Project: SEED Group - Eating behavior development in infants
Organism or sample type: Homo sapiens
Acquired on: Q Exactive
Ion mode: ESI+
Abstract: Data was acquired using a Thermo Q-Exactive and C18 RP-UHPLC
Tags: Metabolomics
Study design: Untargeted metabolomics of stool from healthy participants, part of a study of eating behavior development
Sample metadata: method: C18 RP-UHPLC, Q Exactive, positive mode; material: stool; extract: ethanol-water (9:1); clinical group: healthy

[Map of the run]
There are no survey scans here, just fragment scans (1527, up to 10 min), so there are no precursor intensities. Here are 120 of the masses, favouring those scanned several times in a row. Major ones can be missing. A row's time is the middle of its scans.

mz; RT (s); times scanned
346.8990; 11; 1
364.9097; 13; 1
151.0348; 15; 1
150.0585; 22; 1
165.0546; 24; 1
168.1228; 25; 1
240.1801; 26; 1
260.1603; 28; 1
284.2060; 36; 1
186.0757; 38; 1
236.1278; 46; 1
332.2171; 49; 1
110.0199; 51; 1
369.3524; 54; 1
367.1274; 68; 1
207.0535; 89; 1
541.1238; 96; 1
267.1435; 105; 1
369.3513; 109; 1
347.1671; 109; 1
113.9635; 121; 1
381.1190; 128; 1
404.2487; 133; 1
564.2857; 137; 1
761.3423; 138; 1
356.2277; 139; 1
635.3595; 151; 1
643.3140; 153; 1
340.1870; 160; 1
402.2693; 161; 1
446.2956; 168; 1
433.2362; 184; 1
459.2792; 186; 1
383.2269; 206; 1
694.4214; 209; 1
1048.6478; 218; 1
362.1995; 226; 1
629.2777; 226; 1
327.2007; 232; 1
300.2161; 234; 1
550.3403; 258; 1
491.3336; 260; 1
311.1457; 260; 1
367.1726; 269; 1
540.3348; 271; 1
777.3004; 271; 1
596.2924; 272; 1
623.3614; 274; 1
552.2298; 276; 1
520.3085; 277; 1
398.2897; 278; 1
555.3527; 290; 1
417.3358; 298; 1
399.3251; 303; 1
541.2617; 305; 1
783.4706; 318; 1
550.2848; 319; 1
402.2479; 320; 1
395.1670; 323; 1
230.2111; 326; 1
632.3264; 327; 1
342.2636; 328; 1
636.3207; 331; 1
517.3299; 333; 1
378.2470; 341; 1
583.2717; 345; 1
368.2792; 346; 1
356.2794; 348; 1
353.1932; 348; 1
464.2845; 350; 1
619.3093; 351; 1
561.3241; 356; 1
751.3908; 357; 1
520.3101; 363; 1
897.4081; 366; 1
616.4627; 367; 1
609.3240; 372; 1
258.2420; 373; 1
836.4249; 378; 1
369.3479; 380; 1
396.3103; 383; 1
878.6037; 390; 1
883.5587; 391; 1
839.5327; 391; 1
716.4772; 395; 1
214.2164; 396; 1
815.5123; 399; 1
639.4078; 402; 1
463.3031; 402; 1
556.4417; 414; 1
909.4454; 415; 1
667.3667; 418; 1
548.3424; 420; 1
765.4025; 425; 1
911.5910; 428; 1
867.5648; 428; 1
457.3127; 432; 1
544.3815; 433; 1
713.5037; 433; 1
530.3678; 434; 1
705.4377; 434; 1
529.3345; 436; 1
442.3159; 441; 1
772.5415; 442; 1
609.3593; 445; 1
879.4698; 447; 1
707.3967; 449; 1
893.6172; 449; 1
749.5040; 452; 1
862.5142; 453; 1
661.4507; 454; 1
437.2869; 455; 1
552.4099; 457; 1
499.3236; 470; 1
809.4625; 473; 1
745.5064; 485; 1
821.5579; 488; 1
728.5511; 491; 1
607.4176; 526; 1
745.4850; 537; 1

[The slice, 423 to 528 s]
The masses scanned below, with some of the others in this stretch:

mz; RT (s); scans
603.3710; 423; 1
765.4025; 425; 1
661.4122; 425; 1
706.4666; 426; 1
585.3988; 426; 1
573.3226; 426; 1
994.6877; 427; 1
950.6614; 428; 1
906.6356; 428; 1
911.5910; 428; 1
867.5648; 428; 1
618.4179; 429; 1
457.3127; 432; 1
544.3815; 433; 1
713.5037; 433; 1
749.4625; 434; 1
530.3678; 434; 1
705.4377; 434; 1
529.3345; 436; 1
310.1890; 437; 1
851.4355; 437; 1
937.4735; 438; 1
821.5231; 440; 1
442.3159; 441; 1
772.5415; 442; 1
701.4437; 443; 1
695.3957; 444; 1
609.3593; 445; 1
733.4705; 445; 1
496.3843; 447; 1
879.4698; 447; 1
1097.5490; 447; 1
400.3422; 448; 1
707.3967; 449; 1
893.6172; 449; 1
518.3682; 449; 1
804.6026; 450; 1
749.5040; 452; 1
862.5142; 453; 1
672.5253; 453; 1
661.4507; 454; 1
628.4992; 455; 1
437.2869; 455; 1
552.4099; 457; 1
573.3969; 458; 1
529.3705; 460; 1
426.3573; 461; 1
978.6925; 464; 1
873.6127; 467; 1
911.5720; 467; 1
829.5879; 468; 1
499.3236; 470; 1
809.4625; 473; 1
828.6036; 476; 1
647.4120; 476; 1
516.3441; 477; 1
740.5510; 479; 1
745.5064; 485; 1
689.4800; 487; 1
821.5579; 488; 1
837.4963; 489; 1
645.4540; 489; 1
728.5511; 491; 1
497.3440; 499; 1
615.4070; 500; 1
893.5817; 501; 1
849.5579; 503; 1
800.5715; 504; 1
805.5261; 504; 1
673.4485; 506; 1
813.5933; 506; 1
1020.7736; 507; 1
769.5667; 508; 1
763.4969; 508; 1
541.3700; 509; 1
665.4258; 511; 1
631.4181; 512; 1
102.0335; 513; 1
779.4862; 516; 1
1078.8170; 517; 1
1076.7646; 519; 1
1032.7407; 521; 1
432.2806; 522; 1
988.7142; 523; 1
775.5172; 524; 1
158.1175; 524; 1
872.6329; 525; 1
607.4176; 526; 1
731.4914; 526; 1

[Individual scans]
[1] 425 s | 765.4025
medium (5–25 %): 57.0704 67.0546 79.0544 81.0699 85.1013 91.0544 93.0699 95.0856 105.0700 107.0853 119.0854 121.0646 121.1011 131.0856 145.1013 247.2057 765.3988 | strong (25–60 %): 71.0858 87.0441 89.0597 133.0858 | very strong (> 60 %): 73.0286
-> Small ions: 145.1013 C11H13+, 131.0856 C10H11+, 121.1011 C9H13+, 121.0646 C8H9O+, 119.0854 C9H11+, 107.0853 C8H11+, 105.0700 C8H9+, 95.0856 C7H11+, 93.0699 C7H9+, 91.0544 C7H7+, 89.0597 C4H9O2+, 87.0441 C4H7O2+, 85.1013 C6H13+, 81.0699 C6H9+, 79.0544 C6H7+, 73.0286 C3H5O2+, 71.0858 C5H11+, 67.0546 C5H7+, 57.0704 C4H9+.

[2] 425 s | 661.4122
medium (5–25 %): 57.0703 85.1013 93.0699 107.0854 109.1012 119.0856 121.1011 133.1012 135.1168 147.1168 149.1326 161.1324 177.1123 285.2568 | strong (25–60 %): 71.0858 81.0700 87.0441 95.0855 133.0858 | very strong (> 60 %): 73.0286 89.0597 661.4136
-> Ion formula probably C32H62NaO12+. Another ion of the same compound would help confirm this.
Peak formulas, by exact mass:
57.0703: C4H9+
71.0858: C5H11+
73.0286: C3H5O2+
81.0700: C6H9+
85.1013: C6H13+
87.0441: C4H7O2+
89.0597: C4H9O2+
93.0699: C7H9+
95.0855: C7H11+
107.0854: C8H11+
109.1012: C8H13+
119.0856: C9H11+
121.1011: C9H13+
135.1168: C10H15+
147.1168: C11H15+
149.1326: C11H17+
161.1324: C12H17+
177.1123: C8H17O4+
285.2568: C21H33+
661.4136: C32H62NaO12+ precursor

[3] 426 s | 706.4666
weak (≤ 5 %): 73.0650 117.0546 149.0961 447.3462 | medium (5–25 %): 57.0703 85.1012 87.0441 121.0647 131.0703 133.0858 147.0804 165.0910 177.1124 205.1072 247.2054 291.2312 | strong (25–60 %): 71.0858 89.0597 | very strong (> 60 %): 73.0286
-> Small ions: 131.0703 C6H11O3+, 121.0647 C8H9O+, 89.0597 C4H9O2+, 87.0441 C4H7O2+, 85.1012 C6H13+, 73.0286 C3H5O2+, 71.0858 C5H11+, 57.0703 C4H9+. Ranked ion formulas (unconfirmed): C36H69NO10P+, score 0.11.

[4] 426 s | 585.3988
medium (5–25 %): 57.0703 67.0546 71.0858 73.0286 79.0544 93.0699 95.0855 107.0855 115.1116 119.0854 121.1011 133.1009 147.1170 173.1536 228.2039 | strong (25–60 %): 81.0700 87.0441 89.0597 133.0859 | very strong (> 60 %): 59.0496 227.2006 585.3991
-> Ranked ion formulas (unconfirmed): C32H57O9+, score 0.75. Top candidate: [M+H]+ of C32H56O9. If C32H57O9+: fragment formulas: 227.2006 C14H27O2+, 173.1536 C10H21O2+, 147.1170 C11H15+, 121.1011 C9H13+, 119.0854 C9H11+, 115.1116 C7H15O+, 107.0855 C8H11+, 95.0855 C7H11+, 93.0699 C7H9+, 87.0441 C4H7O2+, 81.0700 C6H9+, 79.0544 C6H7+, 73.0286 C3H5O2+, 71.0858 C5H11+, 67.0546 C5H7+, 59.0496 C3H7O+, 57.0703 C4H9+.

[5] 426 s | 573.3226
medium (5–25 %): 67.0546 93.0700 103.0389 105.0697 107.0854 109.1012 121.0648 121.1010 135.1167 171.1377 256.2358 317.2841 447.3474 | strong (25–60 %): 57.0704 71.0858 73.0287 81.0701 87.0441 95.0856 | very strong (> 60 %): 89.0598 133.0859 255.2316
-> Ion formula probably C25H45N6O9+. The call may need more than this one scan.
Peak formulas, by exact mass:
57.0704: C4H9+
67.0546: C5H7+
71.0858: C5H11+
73.0287: C3H5O2+
81.0701: C6H9+
87.0441: C4H7O2+
89.0598: C4H9O2+
93.0700: C7H9+
95.0856: C7H11+
103.0389: C4H7O3+
105.0697: C8H9+
107.0854: C8H11+
109.1012: C8H13+
121.0648: C8H9O+
121.1010: C9H13+
135.1167: C10H15+
171.1377: C10H19O2+
255.2316: C16H31O2+

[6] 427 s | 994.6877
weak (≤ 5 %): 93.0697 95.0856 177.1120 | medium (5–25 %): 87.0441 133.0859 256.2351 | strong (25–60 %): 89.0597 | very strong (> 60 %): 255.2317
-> [M+NH4]+ of C48H96O19; a weak lead is CCCCCCCCCCCCCC(=O)OCCOCCOCCOCCOCCOCCOCCOCCOCCOCCOCCOCCOCCOCCOCCOCCOCCO or something close to it.
Peak formulas, by exact mass:
87.0441: C4H7O2+
89.0597: C4H9O2+
177.1120: C8H17O4+
255.2317: C16H31O2+

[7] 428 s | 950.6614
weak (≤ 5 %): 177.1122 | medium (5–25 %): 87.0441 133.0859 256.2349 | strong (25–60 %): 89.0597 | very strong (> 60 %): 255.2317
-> Likely CCCCCCCCCCCCCC(=O)OCCOCCOCCOCCOCCOCCOCCOCCOCCOCCOCCOCCOCCOCCOCCOCCO or a close isomer (C46H92O18, [M+NH4]+). Class: Fatty Acyls.
Peak formulas, by exact mass:
87.0441: C4H7O2+
89.0597: C4H9O2+
255.2317: C16H31O2+

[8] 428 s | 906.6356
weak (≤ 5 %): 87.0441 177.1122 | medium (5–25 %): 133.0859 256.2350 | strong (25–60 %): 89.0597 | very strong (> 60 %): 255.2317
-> Likely CCCCCCCCCCCCCC(=O)OCCOCCOCCOCCOCCOCCOCCOCCOCCOCCOCCOCCOCCOCCOCCO or a close isomer (C44H88O17, [M+NH4]+). Class: Fatty Acyls.
Peak formulas, by exact mass:
87.0441: C4H7O2+
89.0597: C4H9O2+
255.2317: C16H31O2+

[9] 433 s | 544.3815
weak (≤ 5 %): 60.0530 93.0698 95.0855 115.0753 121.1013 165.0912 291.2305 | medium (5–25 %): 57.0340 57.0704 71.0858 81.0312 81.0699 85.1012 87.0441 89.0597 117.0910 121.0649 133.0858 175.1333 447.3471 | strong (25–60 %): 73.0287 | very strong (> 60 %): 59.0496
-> Small ions: 121.0649 C8H9O+, 117.0910 C6H13O2+, 89.0597 C4H9O2+, 87.0441 C4H7O2+, 85.1012 C6H13+, 81.0699 C6H9+, 73.0287 C3H5O2+, 71.0858 C5H11+, 59.0496 C3H7O+, 57.0704 C4H9+, 57.0340 C3H5O+. Ranked ion formulas (unconfirmed): C29H54NO8+, score 0.12.

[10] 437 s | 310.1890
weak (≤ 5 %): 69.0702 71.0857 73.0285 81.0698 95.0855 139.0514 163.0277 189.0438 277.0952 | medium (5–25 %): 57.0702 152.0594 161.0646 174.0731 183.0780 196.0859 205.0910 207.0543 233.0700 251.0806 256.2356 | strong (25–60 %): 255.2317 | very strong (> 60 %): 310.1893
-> Small ions: 95.0855 C7H11+, 81.0698 C6H9+, 73.0285 C3H5O2+, 71.0857 C5H11+, 69.0702 C5H9+, 57.0702 C4H9+.

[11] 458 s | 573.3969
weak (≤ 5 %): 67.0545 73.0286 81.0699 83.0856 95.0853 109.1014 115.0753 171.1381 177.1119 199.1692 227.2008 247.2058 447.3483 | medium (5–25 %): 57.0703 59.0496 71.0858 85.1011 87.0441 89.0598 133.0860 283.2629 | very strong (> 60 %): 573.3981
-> C29H58NaO9+; most likely C29H58O9 as [M+Na]+. No structure assigned. Another ion of the same compound would help confirm this.
Peak formulas, by exact mass:
57.0703: C4H9+
59.0496: C3H7O+
67.0545: C5H7+
71.0858: C5H11+
73.0286: C3H5O2+
81.0699: C6H9+
83.0856: C6H11+
85.1011: C6H13+
87.0441: C4H7O2+
89.0598: C4H9O2+
95.0853: C7H11+
109.1014: C8H13+
115.0753: C6H11O2+
171.1381: C10H19O2+
177.1119: C8H17O4+
199.1692: C12H23O2+
227.2008: C14H27O2+
247.2058: C17H27O+
283.2629: C18H35O2+
447.3483: C28H47O4+
573.3981: C29H58NaO9+ precursor

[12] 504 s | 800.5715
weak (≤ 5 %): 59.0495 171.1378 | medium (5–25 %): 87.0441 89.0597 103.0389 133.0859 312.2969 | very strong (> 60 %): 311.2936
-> Likely CCCCCCCCCCCCCCCCCC(=O)OCCOCCOCCOCCOCCOCCOCCOCCOCCOCCOCC(=O)O or a close isomer (C40H78O14, [M+NH4]+).
Peak formulas, by exact mass:
87.0441: C4H7O2+
89.0597: C4H9O2+
103.0389: C4H7O3+
311.2936: C20H39O2+

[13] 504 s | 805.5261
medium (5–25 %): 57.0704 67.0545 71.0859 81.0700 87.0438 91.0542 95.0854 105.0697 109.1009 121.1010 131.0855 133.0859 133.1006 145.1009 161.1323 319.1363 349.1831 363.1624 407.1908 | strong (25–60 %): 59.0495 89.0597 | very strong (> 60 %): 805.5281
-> Comes out with scan 12, and the two masses fit one molecule, C40H78O14, as [M+NH4]+ there and [M+Na]+ here. The ion is then C40H78NaO14+.
Peak formulas, by exact mass:
57.0704: C4H9+
59.0495: C3H7O+
67.0545: C5H7+
71.0859: C5H11+
81.0700: C6H9+
87.0438: C4H7O2+
89.0597: C4H9O2+
91.0542: C7H7+
95.0854: C7H11+
105.0697: C8H9+
109.1009: C8H13+
121.1010: C9H13+
131.0855: C10H11+
145.1009: C11H13+
161.1323: C12H17+
319.1363: C12H24NaO8+
349.1831: C14H30NaO8+
363.1624: C14H28NaO9+
407.1908: C18H31O10+
805.5281: C40H78NaO14+ precursor
Possible structures for C40H78O14 [M+Na]+ (probability):
CCCCCCCCCCCCCCCCCC(=O)OCCOCCOCCOCCOCCOCCOCCOCCOCCOCCOCC(=O)O: 39%
something else: 61%

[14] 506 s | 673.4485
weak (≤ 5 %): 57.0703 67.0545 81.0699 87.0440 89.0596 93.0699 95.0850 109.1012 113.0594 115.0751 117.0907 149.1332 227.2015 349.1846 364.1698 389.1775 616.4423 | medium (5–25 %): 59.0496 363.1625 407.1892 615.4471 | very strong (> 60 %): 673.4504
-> [M+Na]+ of C34H66O11; a weak lead is CCCCCCCCCCCCCCCCCC(=O)OCCOCCOCCOCCOCCOCCOCCOCC(=O)O or something close to it.
Peak formulas, by exact mass:
57.0703: C4H9+
59.0496: C3H7O+
67.0545: C5H7+
81.0699: C6H9+
87.0440: C4H7O2+
89.0596: C4H9O2+
93.0699: C7H9+
95.0850: C7H11+
109.1012: C8H13+
113.0594: C6H9O2+
115.0751: C6H11O2+
117.0907: C6H13O2+
149.1332: C11H17+
363.1625: C14H28NaO9+
389.1775: C16H30NaO9+
615.4471: C34H63O9+
673.4504: C34H66NaO11+ precursor

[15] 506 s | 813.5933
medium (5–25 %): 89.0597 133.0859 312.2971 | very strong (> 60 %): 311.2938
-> [M+H]+ of C42H84O14; a weak lead is CCCCCCCCCCCCCCCCCC(=O)OCCOCCOCCOCCOCCOCCOCCOCCOCCOCCOCCOCCO or something close to it.
Peak formulas, by exact mass:
89.0597: C4H9O2+
311.2938: C20H39O2+

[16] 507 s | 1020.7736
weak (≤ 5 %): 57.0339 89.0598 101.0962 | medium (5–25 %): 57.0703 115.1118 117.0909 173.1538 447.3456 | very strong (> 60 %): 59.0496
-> Small ions: 173.1538 C10H21O2+, 117.0909 C6H13O2+, 115.1118 C7H15O+, 59.0496 C3H7O+, 57.0703 C4H9+.

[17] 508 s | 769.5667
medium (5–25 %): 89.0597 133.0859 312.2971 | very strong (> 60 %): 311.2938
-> [M+H]+ of C40H80O13; a weak lead is CCCCCCCCCCCCCCCCCC(=O)OCCOCCOCCOCCOCCOCCOCCOCCOCCOCCOCCO or something close to it.
Peak formulas, by exact mass:
89.0597: C4H9O2+
311.2938: C20H39O2+

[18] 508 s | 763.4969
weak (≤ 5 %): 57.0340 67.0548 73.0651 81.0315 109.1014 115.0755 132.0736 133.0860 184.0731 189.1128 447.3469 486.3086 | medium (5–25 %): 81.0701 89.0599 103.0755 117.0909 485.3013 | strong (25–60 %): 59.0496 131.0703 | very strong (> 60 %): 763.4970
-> Small ions: 131.0703 C6H11O3+, 117.0909 C6H13O2+, 103.0755 C5H11O2+, 89.0599 C4H9O2+, 81.0701 C6H9+, 73.0651 C4H9O+, 59.0496 C3H7O+, 57.0340 C3H5O+.

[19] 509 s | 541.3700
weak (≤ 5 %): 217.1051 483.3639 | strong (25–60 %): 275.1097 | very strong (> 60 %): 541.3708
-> Likely CCCCCCCCCCCCCCCCCC(=O)OCCOCCOCCOCCOCC(=O)O or a close isomer (C28H54O8, [M+Na]+). Class: Carboxylic acids and derivatives.
Peak formulas, by exact mass:
217.1051: C8H18NaO5+
275.1097: C10H20NaO7+
483.3639: C26H52NaO6+
541.3708: C28H54NaO8+ precursor

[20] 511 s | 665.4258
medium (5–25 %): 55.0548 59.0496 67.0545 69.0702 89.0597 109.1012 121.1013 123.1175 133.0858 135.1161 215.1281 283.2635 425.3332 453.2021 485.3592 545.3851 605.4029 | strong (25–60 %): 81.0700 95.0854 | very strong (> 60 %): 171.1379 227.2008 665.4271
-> Ion formula probably C35H62NaO10+. This scan alone may not settle the call.
Peak formulas, by exact mass:
55.0548: C4H7+
59.0496: C3H7O+
67.0545: C5H7+
69.0702: C5H9+
81.0700: C6H9+
95.0854: C7H11+
109.1012: C8H13+
121.1013: C9H13+
123.1175: C9H15+
135.1161: C10H15+
171.1379: C10H19O2+
215.1281: C11H19O4+
227.2008: C14H27O2+
283.2635: C18H35O2+
485.3592: C29H50NaO4+
545.3851: C33H53O6+
605.4029: C33H58NaO8+
665.4271: C35H62NaO10+ precursor

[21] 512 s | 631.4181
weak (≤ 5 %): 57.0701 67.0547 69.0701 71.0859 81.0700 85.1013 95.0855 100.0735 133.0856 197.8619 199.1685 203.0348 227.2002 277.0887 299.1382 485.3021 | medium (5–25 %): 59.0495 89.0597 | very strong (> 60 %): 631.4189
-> Small ions: 95.0855 C7H11+, 89.0597 C4H9O2+, 85.1013 C6H13+, 81.0700 C6H9+, 71.0859 C5H11+, 69.0701 C5H9+, 67.0547 C5H7+, 59.0495 C3H7O+, 57.0701 C4H9+.

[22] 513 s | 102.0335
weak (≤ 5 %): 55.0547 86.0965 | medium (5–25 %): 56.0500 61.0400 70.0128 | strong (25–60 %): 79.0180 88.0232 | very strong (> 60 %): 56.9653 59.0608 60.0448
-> No confident match or formula.

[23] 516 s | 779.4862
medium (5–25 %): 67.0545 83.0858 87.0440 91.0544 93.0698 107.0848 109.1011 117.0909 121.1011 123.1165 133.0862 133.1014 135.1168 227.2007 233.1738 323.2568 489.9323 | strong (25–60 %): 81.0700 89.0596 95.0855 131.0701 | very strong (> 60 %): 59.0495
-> Small ions: 135.1168 C10H15+, 131.0701 C6H11O3+, 123.1165 C9H15+, 121.1011 C9H13+, 117.0909 C6H13O2+, 109.1011 C8H13+, 107.0848 C8H11+, 95.0855 C7H11+, 93.0698 C7H9+, 91.0544 C7H7+, 89.0596 C4H9O2+, 87.0440 C4H7O2+, 83.0858 C6H11+, 81.0700 C6H9+, 67.0545 C5H7+, 59.0495 C3H7O+.

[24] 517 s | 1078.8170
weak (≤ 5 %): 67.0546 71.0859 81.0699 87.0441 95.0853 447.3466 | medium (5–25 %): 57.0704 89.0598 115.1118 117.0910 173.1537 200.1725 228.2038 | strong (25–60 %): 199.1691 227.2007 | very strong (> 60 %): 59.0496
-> Small ions: 173.1537 C10H21O2+, 117.0910 C6H13O2+, 115.1118 C7H15O+, 89.0598 C4H9O2+, 59.0496 C3H7O+, 57.0704 C4H9+.

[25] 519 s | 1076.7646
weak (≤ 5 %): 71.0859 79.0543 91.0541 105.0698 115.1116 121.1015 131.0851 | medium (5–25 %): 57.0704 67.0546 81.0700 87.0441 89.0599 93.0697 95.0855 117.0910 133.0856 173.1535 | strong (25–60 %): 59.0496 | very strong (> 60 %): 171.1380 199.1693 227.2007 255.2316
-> Small ions: 173.1535 C10H21O2+, 171.1380 C10H19O2+, 117.0910 C6H13O2+, 95.0855 C7H11+, 93.0697 C7H9+, 89.0599 C4H9O2+, 87.0441 C4H7O2+, 81.0700 C6H9+, 67.0546 C5H7+, 59.0496 C3H7O+, 57.0704 C4H9+.

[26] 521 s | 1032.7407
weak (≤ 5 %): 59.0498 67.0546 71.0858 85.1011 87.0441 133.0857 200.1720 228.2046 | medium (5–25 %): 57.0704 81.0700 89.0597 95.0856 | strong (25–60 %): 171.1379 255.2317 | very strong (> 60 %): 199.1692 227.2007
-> Small ions: 171.1379 C10H19O2+, 95.0856 C7H11+, 89.0597 C4H9O2+, 81.0700 C6H9+, 57.0704 C4H9+.

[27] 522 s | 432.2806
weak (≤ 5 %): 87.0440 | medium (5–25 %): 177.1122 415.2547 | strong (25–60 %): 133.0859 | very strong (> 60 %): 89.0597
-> [M+NH4]+ of C18H38O10, probably Nonaethylene glycol, OCCOCCOCCOCCOCCOCCOCCOCCOCCO.
Peak formulas, by exact mass:
89.0597: C4H9O2+ from *CCOCCO
177.1122: C8H17O4+ from *CCOCCOCCOCCO
415.2547: C18H39O10+
Possible structures for C18H38O10 [M+NH4]+ (probability):
Nonaethylene glycol, OCCOCCOCCOCCOCCOCCOCCOCCOCCO: 87%
something else: 13%

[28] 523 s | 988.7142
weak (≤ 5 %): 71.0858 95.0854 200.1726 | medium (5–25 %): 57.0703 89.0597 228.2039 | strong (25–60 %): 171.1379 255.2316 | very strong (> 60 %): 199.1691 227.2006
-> C50H102NO17+; most likely C50H98O17 as [M+NH4]+. No structure assigned.
Peak formulas, by exact mass:
57.0703: C4H9+
89.0597: C4H9O2+
95.0854: C7H11+
171.1379: C10H19O2+
199.1691: C12H23O2+
227.2006: C14H27O2+
255.2316: C16H31O2+
Possible structures for C50H98O17 [M+NH4]+ (probability):
CCCCCCCCCCCC(=O)OCCOCCOCCOCCOCCOCCOCCOCCOCCOCCOCCOCCOCCOCCOC(=O)CCCCCCCCC (in silico): 16%
something else: 84%

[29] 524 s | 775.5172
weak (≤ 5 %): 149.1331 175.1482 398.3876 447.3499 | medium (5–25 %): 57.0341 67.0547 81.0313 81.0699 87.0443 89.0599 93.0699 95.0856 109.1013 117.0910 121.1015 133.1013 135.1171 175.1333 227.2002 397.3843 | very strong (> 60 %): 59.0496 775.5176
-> Small ions: 135.1171 C10H15+, 121.1015 C9H13+, 117.0910 C6H13O2+, 109.1013 C8H13+, 95.0856 C7H11+, 93.0699 C7H9+, 89.0599 C4H9O2+, 87.0443 C4H7O2+, 81.0699 C6H9+, 67.0547 C5H7+, 59.0496 C3H7O+, 57.0341 C3H5O+.

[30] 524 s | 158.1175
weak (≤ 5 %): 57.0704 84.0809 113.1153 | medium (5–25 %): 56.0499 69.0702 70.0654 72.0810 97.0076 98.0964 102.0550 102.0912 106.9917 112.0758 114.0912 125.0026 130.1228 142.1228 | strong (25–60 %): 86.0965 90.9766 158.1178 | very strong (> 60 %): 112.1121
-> C8H16NO2+; most likely C8H15NO2 as [M+H]+. No structure assigned.
Peak formulas, by exact mass:
56.0499: C3H6N+
69.0702: C5H9+
70.0654: C4H8N+
72.0810: C4H10N+
86.0965: C5H12N+
98.0964: C6H12N+
102.0550: C4H8NO2+
102.0912: C5H12NO+
112.0758: C6H10NO+
112.1121: C7H14N+
114.0912: C6H12NO+
130.1228: C7H16NO+
158.1178: C8H16NO2+ precursor
Possible structures for C8H15NO2 [M+H]+ (probability):
2-(ethenylamino)-4-methylpentanoic acid, C=CNC(CC(C)C)C(=O)O: 7%
2-methyl-4-(2-methylpropyl)-1,3-oxazolidin-5-one, CC(C)CC1NC(C)OC1=O: 7%
something else: 86%

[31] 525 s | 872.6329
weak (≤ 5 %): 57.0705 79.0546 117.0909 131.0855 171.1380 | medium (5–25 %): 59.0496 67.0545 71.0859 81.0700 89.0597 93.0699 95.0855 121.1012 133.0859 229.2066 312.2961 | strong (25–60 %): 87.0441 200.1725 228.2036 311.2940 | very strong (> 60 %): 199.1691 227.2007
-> Ion formula probably C44H90NO15+.
Peak formulas, by exact mass:
57.0705: C4H9+
59.0496: C3H7O+
67.0545: C5H7+
71.0859: C5H11+
79.0546: C6H7+
81.0700: C6H9+
87.0441: C4H7O2+
89.0597: C4H9O2+
93.0699: C7H9+
95.0855: C7H11+
121.1012: C9H13+
171.1380: C10H19O2+
199.1691: C12H23O2+
227.2007: C14H27O2+
311.2940: C20H39O2+
Possible structures for C44H86O15 [M+NH4]+ (probability):
CCCCCCCCCCCCCCCCCC(=O)OCCOCCOCCOCCOCCOCCOCCOCCOCCOCCOCCOCCOC(C)=O: 43%
something else: 57%

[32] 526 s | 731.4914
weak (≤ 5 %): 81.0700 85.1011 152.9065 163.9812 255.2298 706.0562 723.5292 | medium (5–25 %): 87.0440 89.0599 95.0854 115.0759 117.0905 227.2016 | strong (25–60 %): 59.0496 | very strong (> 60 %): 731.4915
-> [M+Na]+ of C37H72O12; a weak lead is CCCCCCCCCCCCCCCCCC(=O)OCCOCCOCCOCCOCCOCCOCCOCCOCCC(=O)O or something close to it. Another ion of the same compound would help confirm this.
Peak formulas, by exact mass:
59.0496: C3H7O+
81.0700: C6H9+
85.1011: C6H13+
87.0440: C4H7O2+
89.0599: C4H9O2+
95.0854: C7H11+
115.0759: C6H11O2+
117.0905: C6H13O2+
731.4915: C37H72NaO12+ precursor

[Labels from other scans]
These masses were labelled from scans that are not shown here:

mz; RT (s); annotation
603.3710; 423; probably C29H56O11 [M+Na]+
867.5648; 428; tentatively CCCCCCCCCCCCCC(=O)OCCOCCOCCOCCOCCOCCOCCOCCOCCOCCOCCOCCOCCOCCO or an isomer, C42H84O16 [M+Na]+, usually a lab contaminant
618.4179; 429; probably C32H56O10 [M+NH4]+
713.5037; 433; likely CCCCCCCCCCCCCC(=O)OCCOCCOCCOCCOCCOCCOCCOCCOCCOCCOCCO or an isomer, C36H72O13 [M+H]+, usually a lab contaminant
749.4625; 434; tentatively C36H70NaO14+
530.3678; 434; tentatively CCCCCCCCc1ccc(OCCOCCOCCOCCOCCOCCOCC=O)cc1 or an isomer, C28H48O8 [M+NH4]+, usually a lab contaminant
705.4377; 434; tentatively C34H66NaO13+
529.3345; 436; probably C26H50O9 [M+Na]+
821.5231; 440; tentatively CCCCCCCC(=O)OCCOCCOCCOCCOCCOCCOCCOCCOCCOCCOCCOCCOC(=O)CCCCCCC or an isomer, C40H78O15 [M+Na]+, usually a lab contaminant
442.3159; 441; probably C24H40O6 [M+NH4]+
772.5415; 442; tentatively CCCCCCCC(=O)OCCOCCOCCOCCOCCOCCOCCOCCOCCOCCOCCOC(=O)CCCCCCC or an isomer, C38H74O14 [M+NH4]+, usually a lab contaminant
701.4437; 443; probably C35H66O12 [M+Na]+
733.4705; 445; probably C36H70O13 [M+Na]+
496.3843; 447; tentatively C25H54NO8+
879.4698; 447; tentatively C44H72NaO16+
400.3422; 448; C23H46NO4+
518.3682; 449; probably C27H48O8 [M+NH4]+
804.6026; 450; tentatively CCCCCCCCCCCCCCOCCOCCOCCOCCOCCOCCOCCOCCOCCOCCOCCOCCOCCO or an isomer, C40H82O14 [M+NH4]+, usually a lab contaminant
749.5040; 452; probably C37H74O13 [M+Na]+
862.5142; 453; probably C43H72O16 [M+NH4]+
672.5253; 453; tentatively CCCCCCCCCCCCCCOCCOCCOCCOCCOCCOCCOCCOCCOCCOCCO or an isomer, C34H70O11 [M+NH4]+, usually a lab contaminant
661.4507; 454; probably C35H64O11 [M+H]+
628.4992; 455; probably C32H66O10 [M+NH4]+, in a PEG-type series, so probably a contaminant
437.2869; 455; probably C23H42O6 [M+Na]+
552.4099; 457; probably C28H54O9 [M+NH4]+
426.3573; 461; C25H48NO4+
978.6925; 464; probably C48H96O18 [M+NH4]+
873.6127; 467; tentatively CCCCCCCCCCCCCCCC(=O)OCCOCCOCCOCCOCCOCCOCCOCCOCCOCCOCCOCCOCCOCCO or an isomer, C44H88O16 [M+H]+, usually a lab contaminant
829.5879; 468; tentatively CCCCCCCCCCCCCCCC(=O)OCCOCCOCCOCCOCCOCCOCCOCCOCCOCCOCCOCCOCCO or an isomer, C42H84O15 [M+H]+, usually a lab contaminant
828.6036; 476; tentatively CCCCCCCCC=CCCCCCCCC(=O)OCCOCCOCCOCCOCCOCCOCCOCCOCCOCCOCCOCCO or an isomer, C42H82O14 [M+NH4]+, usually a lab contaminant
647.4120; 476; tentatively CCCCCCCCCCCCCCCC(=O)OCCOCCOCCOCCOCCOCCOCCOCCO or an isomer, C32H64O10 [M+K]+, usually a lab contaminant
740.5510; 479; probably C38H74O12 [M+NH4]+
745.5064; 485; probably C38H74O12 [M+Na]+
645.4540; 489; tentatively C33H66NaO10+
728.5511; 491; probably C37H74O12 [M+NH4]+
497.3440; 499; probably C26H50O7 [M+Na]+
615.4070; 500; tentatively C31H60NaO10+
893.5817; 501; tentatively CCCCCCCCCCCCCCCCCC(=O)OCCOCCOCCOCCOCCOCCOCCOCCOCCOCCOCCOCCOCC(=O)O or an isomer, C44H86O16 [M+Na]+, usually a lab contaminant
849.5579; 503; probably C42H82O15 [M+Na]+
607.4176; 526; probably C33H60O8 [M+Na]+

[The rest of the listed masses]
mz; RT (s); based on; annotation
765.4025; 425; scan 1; no label
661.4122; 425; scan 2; tentatively C32H62NaO12+
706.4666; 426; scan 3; no label
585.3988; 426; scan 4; no label
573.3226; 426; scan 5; tentatively C25H45N6O9+
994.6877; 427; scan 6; tentatively CCCCCCCCCCCCCC(=O)OCCOCCOCCOCCOCCOCCOCCOCCOCCOCCOCCOCCOCCOCCOCCOCCOCCO or an isomer, C48H96O19 [M+NH4]+, usually a lab contaminant
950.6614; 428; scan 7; likely CCCCCCCCCCCCCC(=O)OCCOCCOCCOCCOCCOCCOCCOCCOCCOCCOCCOCCOCCOCCOCCOCCO or an isomer, C46H92O18 [M+NH4]+, usually a lab contaminant
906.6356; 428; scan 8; likely CCCCCCCCCCCCCC(=O)OCCOCCOCCOCCOCCOCCOCCOCCOCCOCCOCCOCCOCCOCCOCCO or an isomer, C44H88O17 [M+NH4]+, usually a lab contaminant
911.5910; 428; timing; probably [M+Na]+ of the molecule that gives 906.6356 (C44H88O17), usually a lab contaminant
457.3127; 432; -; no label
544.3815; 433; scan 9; no label
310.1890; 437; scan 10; no label
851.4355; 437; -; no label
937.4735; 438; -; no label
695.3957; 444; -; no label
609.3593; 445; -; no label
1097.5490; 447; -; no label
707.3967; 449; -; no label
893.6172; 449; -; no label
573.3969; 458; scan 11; probably C29H58O9 [M+Na]+
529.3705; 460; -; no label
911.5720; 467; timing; probably [M+K]+ of the molecule that gives 873.6127 (C44H88O16), usually a lab contaminant
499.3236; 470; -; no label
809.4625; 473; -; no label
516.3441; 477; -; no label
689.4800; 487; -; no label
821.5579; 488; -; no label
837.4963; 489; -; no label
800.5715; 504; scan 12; likely CCCCCCCCCCCCCCCCCC(=O)OCCOCCOCCOCCOCCOCCOCCOCCOCCOCCOCC(=O)O or an isomer, C40H78O14 [M+NH4]+, usually a lab contaminant
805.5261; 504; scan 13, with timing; probably [M+Na]+ of the molecule that gives 800.5715 (C40H78O14), usually a lab contaminant
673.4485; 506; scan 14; tentatively CCCCCCCCCCCCCCCCCC(=O)OCCOCCOCCOCCOCCOCCOCCOCC(=O)O or an isomer, C34H66O11 [M+Na]+, usually a lab contaminant
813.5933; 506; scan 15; tentatively CCCCCCCCCCCCCCCCCC(=O)OCCOCCOCCOCCOCCOCCOCCOCCOCCOCCOCCOCCO or an isomer, C42H84O14 [M+H]+, usually a lab contaminant
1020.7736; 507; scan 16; no label
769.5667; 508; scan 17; tentatively CCCCCCCCCCCCCCCCCC(=O)OCCOCCOCCOCCOCCOCCOCCOCCOCCOCCOCCO or an isomer, C40H80O13 [M+H]+, usually a lab contaminant
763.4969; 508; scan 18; no label
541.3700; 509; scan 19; likely CCCCCCCCCCCCCCCCCC(=O)OCCOCCOCCOCCOCC(=O)O or an isomer, C28H54O8 [M+Na]+, usually a lab contaminant
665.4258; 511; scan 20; tentatively C35H62NaO10+
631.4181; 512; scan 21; no label
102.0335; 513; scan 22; no label
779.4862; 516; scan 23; no label
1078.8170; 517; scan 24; no label
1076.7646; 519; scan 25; no label
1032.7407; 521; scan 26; no label
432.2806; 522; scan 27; likely Nonaethylene glycol, C18H38O10 [M+NH4]+, usually a lab contaminant
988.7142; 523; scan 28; probably C50H98O17 [M+NH4]+
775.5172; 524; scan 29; no label
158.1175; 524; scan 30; probably C8H15NO2 [M+H]+
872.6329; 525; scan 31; tentatively C44H90NO15+
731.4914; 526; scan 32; tentatively CCCCCCCCCCCCCCCCCC(=O)OCCOCCOCCOCCOCCOCCOCCOCCOCCC(=O)O or an isomer, C37H72O12 [M+Na]+, usually a lab contaminant

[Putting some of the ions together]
- At 428 s, 2 masses probably come from one molecule, likely CCCCCCCCCCCCCC(=O)OCCOCCOCCOCCOCCOCCOCCOCCOCCOCCOCCOCCOCCOCCOCCO or an isomer (C44H88O17), usually a lab contaminant: 906.6356 [M+NH4]+ and 911.5910 [M+Na]+.
- At 467 s, 2 masses probably come from one molecule, tentatively CCCCCCCCCCCCCCCC(=O)OCCOCCOCCOCCOCCOCCOCCOCCOCCOCCOCCOCCOCCOCCO or an isomer (C44H88O16), usually a lab contaminant: 873.6127 [M+H]+ and 911.5720 [M+K]+.
- At 504 s, 2 masses probably come from one molecule, likely CCCCCCCCCCCCCCCCCC(=O)OCCOCCOCCOCCOCCOCCOCCOCCOCCOCCOCC(=O)O or an isomer (C40H78O14), usually a lab contaminant: 800.5715 [M+NH4]+ and 805.5261 [M+Na]+.